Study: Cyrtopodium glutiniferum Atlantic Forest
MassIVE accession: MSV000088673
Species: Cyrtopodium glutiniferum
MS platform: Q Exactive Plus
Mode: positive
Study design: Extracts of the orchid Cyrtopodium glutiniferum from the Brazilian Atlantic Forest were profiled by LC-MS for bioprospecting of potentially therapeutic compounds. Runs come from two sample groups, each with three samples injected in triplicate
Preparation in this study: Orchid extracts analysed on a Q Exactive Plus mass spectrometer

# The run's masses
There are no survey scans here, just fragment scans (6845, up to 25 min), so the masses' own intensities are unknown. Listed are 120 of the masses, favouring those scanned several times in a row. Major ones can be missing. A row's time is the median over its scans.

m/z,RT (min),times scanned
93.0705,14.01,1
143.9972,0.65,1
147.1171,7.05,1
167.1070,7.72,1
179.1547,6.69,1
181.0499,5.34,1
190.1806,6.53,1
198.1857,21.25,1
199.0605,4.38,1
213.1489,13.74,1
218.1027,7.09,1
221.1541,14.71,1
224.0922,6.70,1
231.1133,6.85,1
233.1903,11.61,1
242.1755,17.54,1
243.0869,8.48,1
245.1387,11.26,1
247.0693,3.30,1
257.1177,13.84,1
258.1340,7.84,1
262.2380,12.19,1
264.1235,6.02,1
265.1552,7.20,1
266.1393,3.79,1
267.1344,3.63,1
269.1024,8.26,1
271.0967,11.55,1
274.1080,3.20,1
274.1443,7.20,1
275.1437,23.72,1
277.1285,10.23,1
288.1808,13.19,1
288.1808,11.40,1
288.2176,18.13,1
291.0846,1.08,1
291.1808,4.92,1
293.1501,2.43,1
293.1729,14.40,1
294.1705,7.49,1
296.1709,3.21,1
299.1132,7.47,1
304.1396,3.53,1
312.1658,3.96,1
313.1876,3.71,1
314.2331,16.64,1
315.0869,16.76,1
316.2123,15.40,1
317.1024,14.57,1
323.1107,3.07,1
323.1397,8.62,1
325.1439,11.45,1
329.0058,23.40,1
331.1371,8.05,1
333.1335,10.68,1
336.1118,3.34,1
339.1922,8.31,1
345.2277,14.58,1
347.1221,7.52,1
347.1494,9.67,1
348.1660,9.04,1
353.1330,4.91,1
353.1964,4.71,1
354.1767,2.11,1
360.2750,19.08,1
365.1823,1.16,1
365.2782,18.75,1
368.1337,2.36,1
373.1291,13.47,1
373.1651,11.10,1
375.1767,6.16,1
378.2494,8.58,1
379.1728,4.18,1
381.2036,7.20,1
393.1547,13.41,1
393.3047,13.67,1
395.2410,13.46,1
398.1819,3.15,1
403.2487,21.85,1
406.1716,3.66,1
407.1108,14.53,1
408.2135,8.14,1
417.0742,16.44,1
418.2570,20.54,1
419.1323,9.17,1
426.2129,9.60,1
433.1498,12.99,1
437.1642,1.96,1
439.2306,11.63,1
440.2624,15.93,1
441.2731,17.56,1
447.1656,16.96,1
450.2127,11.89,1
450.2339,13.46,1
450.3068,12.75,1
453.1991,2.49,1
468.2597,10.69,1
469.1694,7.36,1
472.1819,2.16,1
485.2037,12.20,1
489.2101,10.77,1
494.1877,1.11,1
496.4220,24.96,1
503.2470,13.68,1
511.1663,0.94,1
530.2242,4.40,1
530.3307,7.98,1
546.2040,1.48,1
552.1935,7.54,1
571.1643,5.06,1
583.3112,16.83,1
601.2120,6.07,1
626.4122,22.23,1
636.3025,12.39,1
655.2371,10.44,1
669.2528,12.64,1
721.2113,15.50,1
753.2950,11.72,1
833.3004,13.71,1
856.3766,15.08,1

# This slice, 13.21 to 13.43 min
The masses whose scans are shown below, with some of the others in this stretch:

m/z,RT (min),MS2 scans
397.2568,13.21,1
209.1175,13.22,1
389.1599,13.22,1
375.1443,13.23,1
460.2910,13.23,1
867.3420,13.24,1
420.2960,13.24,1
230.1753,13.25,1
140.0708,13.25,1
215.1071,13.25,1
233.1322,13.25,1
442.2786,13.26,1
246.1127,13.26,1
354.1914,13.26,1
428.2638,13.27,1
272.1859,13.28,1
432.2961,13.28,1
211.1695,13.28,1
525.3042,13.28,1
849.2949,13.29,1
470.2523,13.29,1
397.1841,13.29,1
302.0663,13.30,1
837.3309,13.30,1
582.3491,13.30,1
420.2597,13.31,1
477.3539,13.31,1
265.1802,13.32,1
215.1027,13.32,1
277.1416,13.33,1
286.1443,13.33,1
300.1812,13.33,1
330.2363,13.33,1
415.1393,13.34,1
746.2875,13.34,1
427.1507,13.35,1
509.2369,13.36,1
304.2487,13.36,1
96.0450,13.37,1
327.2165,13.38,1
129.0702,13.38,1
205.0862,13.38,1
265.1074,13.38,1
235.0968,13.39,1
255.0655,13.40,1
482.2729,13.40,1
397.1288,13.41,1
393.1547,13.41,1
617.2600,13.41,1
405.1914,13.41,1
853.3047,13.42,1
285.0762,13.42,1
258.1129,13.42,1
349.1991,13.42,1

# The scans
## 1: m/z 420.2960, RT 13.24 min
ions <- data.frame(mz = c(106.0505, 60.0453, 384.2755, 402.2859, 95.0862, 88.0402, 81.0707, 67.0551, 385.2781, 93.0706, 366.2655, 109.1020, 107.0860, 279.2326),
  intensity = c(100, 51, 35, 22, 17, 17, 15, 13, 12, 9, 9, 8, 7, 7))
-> Likely formula C21H41NO7 ([M+H]+, ion C21H42NO7+).
Peak assignments:
60.0453: C2H6NO+
67.0551: C5H7+
81.0707: C6H9+
88.0402: C3H6NO2+
93.0706: C7H9+
95.0862: C7H11+
106.0505: C3H8NO3+
107.0860: C8H11+
109.1020: C8H13+
279.2326: C18H31O2+
366.2655: C21H36NO4+ (3 H2O lost)
384.2755: C21H38NO5+ (2 H2O lost)
402.2859: C21H40NO6+ (H2O lost)

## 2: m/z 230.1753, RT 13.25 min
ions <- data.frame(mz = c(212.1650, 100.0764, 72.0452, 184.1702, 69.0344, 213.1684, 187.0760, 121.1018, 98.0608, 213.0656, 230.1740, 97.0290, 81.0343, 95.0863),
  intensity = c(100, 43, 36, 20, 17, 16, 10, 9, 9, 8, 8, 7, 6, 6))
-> Likely formula C12H23NO3 ([M+H]+, ion C12H24NO3+).
Peak assignments:
69.0344: C4H5O+
72.0452: C3H6NO+
81.0343: C5H5O+
95.0863: C7H11+
97.0290: C5H5O2+
98.0608: C5H8NO+
100.0764: C5H10NO+
121.1018: C9H13+
184.1702: C11H22NO+ (CH2O2 lost)
212.1650: C12H22NO2+ (H2O lost)
230.1740: precursor
Candidates for C12H23NO3 [M+H]+, with the chance of each:
10-(dimethylamino)-10-oxodecanoic acid, CN(C)C(=O)CCCCCCCCC(=O)O (in silico) (21%)
something else (79%)

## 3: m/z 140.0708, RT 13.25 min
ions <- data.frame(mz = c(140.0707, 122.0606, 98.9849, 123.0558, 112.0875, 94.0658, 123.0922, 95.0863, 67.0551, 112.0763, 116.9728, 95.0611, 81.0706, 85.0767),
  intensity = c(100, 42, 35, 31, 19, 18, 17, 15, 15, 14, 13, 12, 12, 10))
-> The ion is C7H10NO2+.

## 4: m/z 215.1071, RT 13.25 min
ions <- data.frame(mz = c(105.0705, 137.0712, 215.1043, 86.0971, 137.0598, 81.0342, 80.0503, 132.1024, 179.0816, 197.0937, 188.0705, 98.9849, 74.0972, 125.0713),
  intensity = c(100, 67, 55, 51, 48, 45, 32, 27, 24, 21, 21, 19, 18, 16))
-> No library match. No formula scored well. Losses from the precursor: C6H6 to 137.0598. Fragments with one fitting formula: 105.0705 C8H9+, 86.0971 C5H12N+, 81.0342 C5H5O+, 80.0503 C5H6N+, 74.0972 C4H12N+. Possible markers: 86.0971 (leucine or isoleucine immonium).

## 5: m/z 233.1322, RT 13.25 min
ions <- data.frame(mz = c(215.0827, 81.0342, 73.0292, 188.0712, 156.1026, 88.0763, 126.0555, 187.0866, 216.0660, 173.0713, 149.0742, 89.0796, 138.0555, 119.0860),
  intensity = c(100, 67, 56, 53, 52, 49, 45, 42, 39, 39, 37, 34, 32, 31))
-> Ion formula probably C10H21N2O2S+. A better scan would help confirm this.

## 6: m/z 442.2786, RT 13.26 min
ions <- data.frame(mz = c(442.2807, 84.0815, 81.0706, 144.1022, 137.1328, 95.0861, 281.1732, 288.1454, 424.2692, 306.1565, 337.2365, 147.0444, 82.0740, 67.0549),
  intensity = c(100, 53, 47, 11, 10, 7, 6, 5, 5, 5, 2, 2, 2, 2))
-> Elutes with scan 1, and together they fit one molecule, C21H41NO7, as [M+H]+ there and [M+Na]+ here. That would make the ion C21H41NNaO7+.
Peak assignments:
81.0706: C6H9+
84.0815: C5H10N+
95.0861: C7H11+
137.1328: C10H17+
144.1022: C7H14NO2+
281.1732: C14H26NaO4+
288.1454: C13H22NO6+
306.1565: C13H24NO7+
424.2692: C21H39NNaO6+ (H2O lost)
442.2807: precursor

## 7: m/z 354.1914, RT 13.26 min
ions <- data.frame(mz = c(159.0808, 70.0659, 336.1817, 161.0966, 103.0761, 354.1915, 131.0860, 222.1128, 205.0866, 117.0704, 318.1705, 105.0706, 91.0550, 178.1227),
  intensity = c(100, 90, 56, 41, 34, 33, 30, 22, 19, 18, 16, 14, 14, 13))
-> The ion is C18H28NO6+.
Peak assignments:
70.0659: C4H8N+
91.0550: C7H7+
103.0761: C5H11O2+
105.0706: C8H9+
117.0704: C9H9+
131.0860: C10H11+
159.0808: C11H11O+
161.0966: C11H13O+
178.1227: C11H16NO+
205.0866: C12H13O3+
222.1128: C12H16NO3+
336.1817: C18H26NO5+ (H2O lost)
354.1915: precursor

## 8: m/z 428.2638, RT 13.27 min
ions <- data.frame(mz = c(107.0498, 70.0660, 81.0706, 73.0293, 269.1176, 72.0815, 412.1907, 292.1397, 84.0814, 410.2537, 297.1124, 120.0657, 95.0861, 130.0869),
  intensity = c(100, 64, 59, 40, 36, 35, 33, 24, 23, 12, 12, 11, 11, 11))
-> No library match. Tentative formulas, best first: C22H38NO7+ 0.64. Top candidate: [M+H]+ of C22H37NO7. Assuming C22H38NO7+: peaks explained: 292.1397 C12H22NO7+, 130.0869 C6H12NO2+, 120.0657 C4H10NO3+, 107.0498 C7H7O+, 95.0861 C7H11+, 84.0814 C5H10N+, 81.0706 C6H9+, 73.0293 C3H5O2+, 72.0815 C4H10N+, 70.0660 C4H8N+. Losses from the precursor: H2O to 410.2537.

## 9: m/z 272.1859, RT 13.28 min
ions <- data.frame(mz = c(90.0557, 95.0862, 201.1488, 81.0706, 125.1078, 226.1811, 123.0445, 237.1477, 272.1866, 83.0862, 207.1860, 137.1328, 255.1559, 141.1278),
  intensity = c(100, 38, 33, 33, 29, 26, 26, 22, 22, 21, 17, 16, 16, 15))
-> Likely formula C14H25NO4 ([M+H]+, ion C14H26NO4+).
Peak assignments:
81.0706: C6H9+
83.0862: C6H11+
90.0557: C3H8NO2+
95.0862: C7H11+
123.0445: C7H7O2+
137.1328: C10H17+
141.1278: C9H17O+
201.1488: C11H21O3+ (C3H5NO lost)
226.1811: C13H24NO2+ (CH2O2 lost)
272.1866: precursor

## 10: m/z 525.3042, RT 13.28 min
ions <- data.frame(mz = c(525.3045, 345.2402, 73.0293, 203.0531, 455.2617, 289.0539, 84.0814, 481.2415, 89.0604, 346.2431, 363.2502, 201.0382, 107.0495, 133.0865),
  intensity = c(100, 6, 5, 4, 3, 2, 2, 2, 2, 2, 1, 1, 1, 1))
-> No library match. No formula scored well. Fragments with one fitting formula: 133.0865 C6H13O3+, 107.0495 C7H7O+, 89.0604 C4H9O2+, 84.0814 C5H10N+, 73.0293 C3H5O2+. Possible markers: 89.0604 (polyethylene glycol unit), 84.0814 (lysine or pipecolate immonium).

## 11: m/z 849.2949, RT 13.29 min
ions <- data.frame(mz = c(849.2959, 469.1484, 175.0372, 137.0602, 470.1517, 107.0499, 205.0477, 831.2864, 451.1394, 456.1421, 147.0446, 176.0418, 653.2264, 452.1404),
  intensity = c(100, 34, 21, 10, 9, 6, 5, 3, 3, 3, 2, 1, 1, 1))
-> Likely formula C42H50O17 ([M+Na]+, ion C42H50NaO17+). Likely class: Furanoid lignans.
Peak assignments:
107.0499: C7H7O+
137.0602: C8H9O2+
147.0446: C9H7O2+
175.0372: C8H8NaO3+
205.0477: C9H10NaO4+
451.1394: C23H24NaO8+
469.1484: C23H26NaO9+
831.2864: C42H48NaO16+ (H2O lost)
849.2959: precursor

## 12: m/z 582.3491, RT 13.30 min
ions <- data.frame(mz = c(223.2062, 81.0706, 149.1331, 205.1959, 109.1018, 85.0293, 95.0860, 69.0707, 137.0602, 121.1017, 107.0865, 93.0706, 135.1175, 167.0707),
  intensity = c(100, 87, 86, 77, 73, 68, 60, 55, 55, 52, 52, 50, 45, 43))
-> Likely formula C27H48O12 ([M+NH4]+, ion C27H52NO12+).
Peak assignments:
69.0707: C5H9+
81.0706: C6H9+
85.0293: C4H5O2+
93.0706: C7H9+
95.0860: C7H11+
107.0865: C8H11+
109.1018: C8H13+
121.1017: C9H13+
135.1175: C10H15+
137.0602: C8H9O2+
149.1331: C11H17+
167.0707: C9H11O3+
205.1959: C15H25+
223.2062: C15H27O+

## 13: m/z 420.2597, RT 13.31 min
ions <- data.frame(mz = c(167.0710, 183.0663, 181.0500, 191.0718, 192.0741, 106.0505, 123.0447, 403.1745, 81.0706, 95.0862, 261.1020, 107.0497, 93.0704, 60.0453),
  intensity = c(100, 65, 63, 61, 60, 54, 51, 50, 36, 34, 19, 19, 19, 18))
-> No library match. No formula scored well. Fragments with one fitting formula: 123.0447 C7H7O2+, 107.0497 C7H7O+, 106.0505 C3H8NO3+, 95.0862 C7H11+, 93.0704 C7H9+, 81.0706 C6H9+.

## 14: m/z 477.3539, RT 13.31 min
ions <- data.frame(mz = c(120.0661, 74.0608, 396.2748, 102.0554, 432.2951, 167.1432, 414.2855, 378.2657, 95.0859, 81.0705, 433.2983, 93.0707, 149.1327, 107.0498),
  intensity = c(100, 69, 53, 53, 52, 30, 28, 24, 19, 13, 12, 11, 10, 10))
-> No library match. No formula scored well. Fragments with one fitting formula: 120.0661 C4H10NO3+, 107.0498 C7H7O+, 102.0554 C4H8NO2+, 95.0859 C7H11+, 93.0707 C7H9+, 81.0705 C6H9+, 74.0608 C3H8NO+.

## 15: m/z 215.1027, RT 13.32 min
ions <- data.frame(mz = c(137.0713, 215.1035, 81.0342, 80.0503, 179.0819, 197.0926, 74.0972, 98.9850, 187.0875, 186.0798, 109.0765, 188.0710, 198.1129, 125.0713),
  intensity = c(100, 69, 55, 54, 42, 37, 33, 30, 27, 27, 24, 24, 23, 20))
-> Likely formula C9H14N2O4 ([M+H]+, ion C9H15N2O4+).
Peak assignments:
74.0972: C4H12N+
80.0503: C5H6N+
81.0342: C5H5O+
109.0765: C6H9N2+
125.0713: C6H9N2O+ (C3H6O3 lost)
137.0713: C7H9N2O+ (C2H6O3 lost)
179.0819: C9H11N2O2+ (2 H2O lost)
197.0926: C9H13N2O3+ (H2O lost)
215.1035: precursor
Candidates for C9H14N2O4 [M+H]+, with the chance of each:
1-(5-methylpyrazin-2-yl)butane-1,2,3,4-tetrol, Cc1cnc(C(O)C(O)C(O)CO)cn1 (5%)
1-(6-methylpyrazin-2-yl)butane-1,2,3,4-tetrol, Cc1cncc(C(O)C(O)C(O)CO)n1 (5%)
something else (90%)

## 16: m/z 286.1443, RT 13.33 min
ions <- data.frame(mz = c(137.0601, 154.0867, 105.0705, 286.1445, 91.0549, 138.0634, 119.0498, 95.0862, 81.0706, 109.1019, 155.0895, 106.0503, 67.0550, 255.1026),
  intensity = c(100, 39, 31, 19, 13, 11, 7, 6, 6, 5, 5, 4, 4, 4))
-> Likely formula C17H19NO3 ([M+H]+, ion C17H20NO3+).
Peak assignments:
81.0706: C6H9+
91.0549: C7H7+
95.0862: C7H11+
105.0705: C8H9+
109.1019: C8H13+
119.0498: C8H7O+
137.0601: C8H9O2+
154.0867: C8H12NO2+
286.1445: precursor
Candidates for C17H19NO3 [M+H]+, with the chance of each:
N-[2-(3,4-dihydroxyphenyl)ethyl]-3-phenylpropanamide, O=C(CCc1ccccc1)NCCc1ccc(O)c(O)c1 (24%)
something else (76%)

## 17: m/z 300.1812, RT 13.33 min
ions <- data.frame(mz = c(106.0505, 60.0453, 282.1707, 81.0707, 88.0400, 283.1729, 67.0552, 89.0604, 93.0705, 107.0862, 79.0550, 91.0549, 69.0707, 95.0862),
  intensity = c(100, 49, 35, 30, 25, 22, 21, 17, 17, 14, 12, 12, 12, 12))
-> The ion is C15H26NO5+.
Peak assignments:
60.0453: C2H6NO+
67.0552: C5H7+
69.0707: C5H9+
79.0550: C6H7+
81.0707: C6H9+
88.0400: C3H6NO2+
89.0604: C4H9O2+
91.0549: C7H7+
93.0705: C7H9+
95.0862: C7H11+
106.0505: C3H8NO3+
107.0862: C8H11+
282.1707: C15H24NO4+ (H2O lost)

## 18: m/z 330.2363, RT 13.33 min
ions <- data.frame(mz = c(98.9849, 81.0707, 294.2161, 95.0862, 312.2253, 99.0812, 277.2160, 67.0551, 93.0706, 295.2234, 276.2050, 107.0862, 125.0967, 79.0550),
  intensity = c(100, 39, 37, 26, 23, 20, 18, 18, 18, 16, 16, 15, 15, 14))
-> The ion is C18H33O5+. What was isolated is the M+1 isotope of that ion.

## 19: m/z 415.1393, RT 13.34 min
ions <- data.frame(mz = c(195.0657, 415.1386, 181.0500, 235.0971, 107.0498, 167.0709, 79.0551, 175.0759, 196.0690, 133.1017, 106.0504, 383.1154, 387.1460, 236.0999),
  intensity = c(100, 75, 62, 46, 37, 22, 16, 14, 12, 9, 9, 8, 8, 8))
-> The ion is C22H23O8+.
Peak assignments:
79.0551: C6H7+
107.0498: C7H7O+
133.1017: C10H13+
167.0709: C9H11O3+
175.0759: C11H11O2+
181.0500: C9H9O4+
195.0657: C10H11O4+
235.0971: C13H15O4+
383.1154: C21H19O7+ (CH4O lost)
387.1460: C21H23O7+ (CO lost)
415.1386: precursor

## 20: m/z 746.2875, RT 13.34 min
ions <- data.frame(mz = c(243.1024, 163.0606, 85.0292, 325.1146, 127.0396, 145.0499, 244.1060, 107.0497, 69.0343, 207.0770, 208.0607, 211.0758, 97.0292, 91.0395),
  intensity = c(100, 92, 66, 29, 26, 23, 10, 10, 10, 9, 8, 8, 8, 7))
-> Likely formula C33H44O18 ([M+NH4]+, ion C33H48NO18+).
Peak assignments:
69.0343: C4H5O+
85.0292: C4H5O2+
91.0395: C3H7O3+
97.0292: C5H5O2+
107.0497: C7H7O+
127.0396: C6H7O3+
145.0499: C6H9O4+
163.0606: C6H11O5+
208.0607: C10H10NO4+
211.0758: C14H11O2+
243.1024: C15H15O3+
325.1146: C12H21O10+

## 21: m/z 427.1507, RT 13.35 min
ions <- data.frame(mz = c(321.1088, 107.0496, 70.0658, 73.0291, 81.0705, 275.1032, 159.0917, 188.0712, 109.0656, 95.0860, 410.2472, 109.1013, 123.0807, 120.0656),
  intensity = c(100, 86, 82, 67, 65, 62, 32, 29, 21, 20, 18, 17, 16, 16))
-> Likely formula C22H22N2O7 ([M+H]+, ion C22H23N2O7+). Likely class: Carboxylic acids and derivatives.
Peak assignments:
70.0658: C4H8N+
73.0291: C3H5O2+
81.0705: C6H9+
95.0860: C7H11+
107.0496: C7H7O+
109.0656: C7H9O+
109.1013: C8H13+
120.0656: C4H10NO3+
123.0807: C8H11O+
159.0917: C10H11N2+
188.0712: C11H10NO2+
275.1032: C14H15N2O4+

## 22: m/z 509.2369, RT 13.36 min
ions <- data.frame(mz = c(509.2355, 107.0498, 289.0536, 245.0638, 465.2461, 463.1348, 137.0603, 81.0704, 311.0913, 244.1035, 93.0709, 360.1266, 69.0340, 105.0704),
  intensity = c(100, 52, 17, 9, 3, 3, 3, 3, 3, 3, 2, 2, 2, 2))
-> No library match. No formula scored well. Fragments with one fitting formula: 107.0498 C7H7O+, 81.0704 C6H9+.

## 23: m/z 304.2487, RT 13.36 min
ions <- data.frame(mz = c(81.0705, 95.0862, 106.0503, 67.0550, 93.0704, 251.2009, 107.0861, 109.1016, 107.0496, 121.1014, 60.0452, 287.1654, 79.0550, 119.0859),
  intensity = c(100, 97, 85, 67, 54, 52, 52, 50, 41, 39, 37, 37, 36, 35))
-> Ion formula probably C16H34NO4+.
Peak assignments:
60.0452: C2H6NO+
67.0550: C5H7+
79.0550: C6H7+
81.0705: C6H9+
93.0704: C7H9+
95.0862: C7H11+
106.0503: C3H8NO3+
107.0496: C7H7O+
107.0861: C8H11+
109.1016: C8H13+
119.0859: C9H11+
121.1014: C9H13+

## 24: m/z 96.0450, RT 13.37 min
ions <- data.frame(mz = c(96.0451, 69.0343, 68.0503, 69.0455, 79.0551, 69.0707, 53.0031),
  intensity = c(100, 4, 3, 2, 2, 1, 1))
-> Ion formula probably C5H6NO+.
Peak assignments:
53.0031: C3HO+ (C2H5N lost)
68.0503: C4H6N+ (CO lost)
69.0343: C4H5O+ (HCN lost)
96.0451: precursor

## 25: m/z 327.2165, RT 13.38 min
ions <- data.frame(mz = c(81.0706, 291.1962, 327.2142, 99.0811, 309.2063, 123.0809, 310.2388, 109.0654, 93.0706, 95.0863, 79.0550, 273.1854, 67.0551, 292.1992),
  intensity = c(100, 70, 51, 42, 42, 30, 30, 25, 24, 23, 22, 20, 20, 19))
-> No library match. No formula scored well. Losses from the precursor: H2O to 309.2063, 2 H2O to 291.1962, 3 H2O to 273.1854. Fragments with one fitting formula: 123.0809 C8H11O+, 109.0654 C7H9O+, 99.0811 C6H11O+, 95.0863 C7H11+, 93.0706 C7H9+, 81.0706 C6H9+, 79.0550 C6H7+, 67.0551 C5H7+.

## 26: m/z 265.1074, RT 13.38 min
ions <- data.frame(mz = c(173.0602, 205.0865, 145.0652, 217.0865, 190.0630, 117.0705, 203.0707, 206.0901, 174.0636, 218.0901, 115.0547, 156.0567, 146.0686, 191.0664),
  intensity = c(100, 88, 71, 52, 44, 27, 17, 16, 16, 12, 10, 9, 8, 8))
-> The ion is C14H17O5+.
Peak assignments:
115.0547: C9H7+
117.0705: C9H9+
145.0652: C10H9O+
173.0602: C11H9O2+ (C3H8O3 lost)
190.0630: C11H10O3+•
203.0707: C12H11O3+ (C2H6O2 lost)
205.0865: C12H13O3+ (C2H4O2 lost)
217.0865: C13H13O3+ (CH4O2 lost)

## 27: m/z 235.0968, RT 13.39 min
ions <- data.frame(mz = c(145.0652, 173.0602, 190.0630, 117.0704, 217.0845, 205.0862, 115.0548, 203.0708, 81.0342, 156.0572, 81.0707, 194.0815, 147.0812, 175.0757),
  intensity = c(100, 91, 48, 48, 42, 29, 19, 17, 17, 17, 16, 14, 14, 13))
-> The ion is C13H15O4+.
Peak assignments:
81.0342: C5H5O+
81.0707: C6H9+
115.0548: C9H7+
117.0704: C9H9+
145.0652: C10H9O+ (C3H6O3 lost)
147.0812: C10H11O+ (C3H4O3 lost)
156.0572: C11H8O+•
173.0602: C11H9O2+ (C2H6O2 lost)
175.0757: C11H11O2+ (C2H4O2 lost)
190.0630: C11H10O3+•
203.0708: C12H11O3+ (CH4O lost)
205.0862: C12H13O3+ (CH2O lost)

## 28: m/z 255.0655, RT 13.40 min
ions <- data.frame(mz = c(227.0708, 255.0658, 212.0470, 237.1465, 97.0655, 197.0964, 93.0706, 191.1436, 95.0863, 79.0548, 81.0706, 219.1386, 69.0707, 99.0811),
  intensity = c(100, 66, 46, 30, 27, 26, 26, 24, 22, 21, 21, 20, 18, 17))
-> The ion is C15H11O4+.

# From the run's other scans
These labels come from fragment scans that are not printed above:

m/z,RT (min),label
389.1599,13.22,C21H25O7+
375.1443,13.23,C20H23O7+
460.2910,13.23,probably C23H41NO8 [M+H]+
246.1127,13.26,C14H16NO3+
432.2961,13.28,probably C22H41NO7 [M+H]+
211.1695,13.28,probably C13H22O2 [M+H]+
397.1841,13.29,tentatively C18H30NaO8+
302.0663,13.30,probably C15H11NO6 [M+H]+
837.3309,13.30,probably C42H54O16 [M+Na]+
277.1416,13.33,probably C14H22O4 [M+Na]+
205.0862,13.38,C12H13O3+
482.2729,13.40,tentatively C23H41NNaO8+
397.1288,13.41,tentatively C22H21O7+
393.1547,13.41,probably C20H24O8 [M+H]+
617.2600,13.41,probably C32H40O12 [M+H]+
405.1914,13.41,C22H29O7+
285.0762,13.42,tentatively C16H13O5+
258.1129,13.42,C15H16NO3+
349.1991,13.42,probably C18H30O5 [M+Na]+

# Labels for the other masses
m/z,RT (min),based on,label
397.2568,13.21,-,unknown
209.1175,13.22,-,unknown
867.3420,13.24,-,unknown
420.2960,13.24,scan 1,probably C21H41NO7 [M+H]+
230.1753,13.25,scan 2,probably C12H23NO3 [M+H]+
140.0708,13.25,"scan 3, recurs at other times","probably C7H10NO2+ (perhaps background, or a peak's tail)"
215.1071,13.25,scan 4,unknown
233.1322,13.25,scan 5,tentatively C10H21N2O2S+
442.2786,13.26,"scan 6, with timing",probably [M+Na]+ of the molecule that gives 420.2960 (C21H41NO7)
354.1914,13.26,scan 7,C18H28NO6+
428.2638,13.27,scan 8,unknown
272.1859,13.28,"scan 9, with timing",probably [M+NH4]+ of the molecule that gives 277.1416 (C14H22O4)
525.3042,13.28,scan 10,unknown
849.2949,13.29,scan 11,probably C42H50O17 [M+Na]+
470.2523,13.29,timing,probably [M+K]+ of the molecule that gives 432.2961 (C22H41NO7)
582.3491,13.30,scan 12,probably C27H48O12 [M+NH4]+
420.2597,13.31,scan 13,unknown
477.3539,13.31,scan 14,unknown
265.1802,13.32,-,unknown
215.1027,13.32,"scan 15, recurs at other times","probably C9H14N2O4 [M+H]+ (perhaps background, or a peak's tail)"
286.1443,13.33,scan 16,probably C17H19NO3 [M+H]+
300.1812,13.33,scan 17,C15H26NO5+
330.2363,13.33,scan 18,perhaps an isotope peak of C18H33O5+
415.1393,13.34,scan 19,C22H23O8+
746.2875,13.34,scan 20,probably C33H44O18 [M+NH4]+
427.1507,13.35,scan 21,probably C22H22N2O7 [M+H]+
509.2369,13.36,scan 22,unknown
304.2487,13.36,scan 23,tentatively C16H34NO4+
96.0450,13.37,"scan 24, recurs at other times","tentatively C5H6NO+ (perhaps background, or a peak's tail)"
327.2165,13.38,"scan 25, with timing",probably [M+H]+ of the molecule that gives 349.1991 (C18H30O5)
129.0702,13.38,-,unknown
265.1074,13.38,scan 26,C14H17O5+
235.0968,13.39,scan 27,C13H15O4+
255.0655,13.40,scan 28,probably C15H11O4+
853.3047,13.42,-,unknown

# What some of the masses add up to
- At 13.24 min, 2 masses probably come from one molecule, C21H41NO7: 420.2960 [M+H]+ and 442.2786 [M+Na]+.
- At 13.28 min, 2 masses probably come from one molecule, C22H41NO7: 432.2961 [M+H]+ and 470.2523 [M+K]+.
- At 13.33 min, 2 masses probably come from one molecule, C14H22O4: 277.1416 [M+Na]+ and 272.1859 [M+NH4]+.
- At 13.42 min, 2 masses probably come from one molecule, C18H30O5: 349.1991 [M+Na]+ and 327.2165 [M+H]+.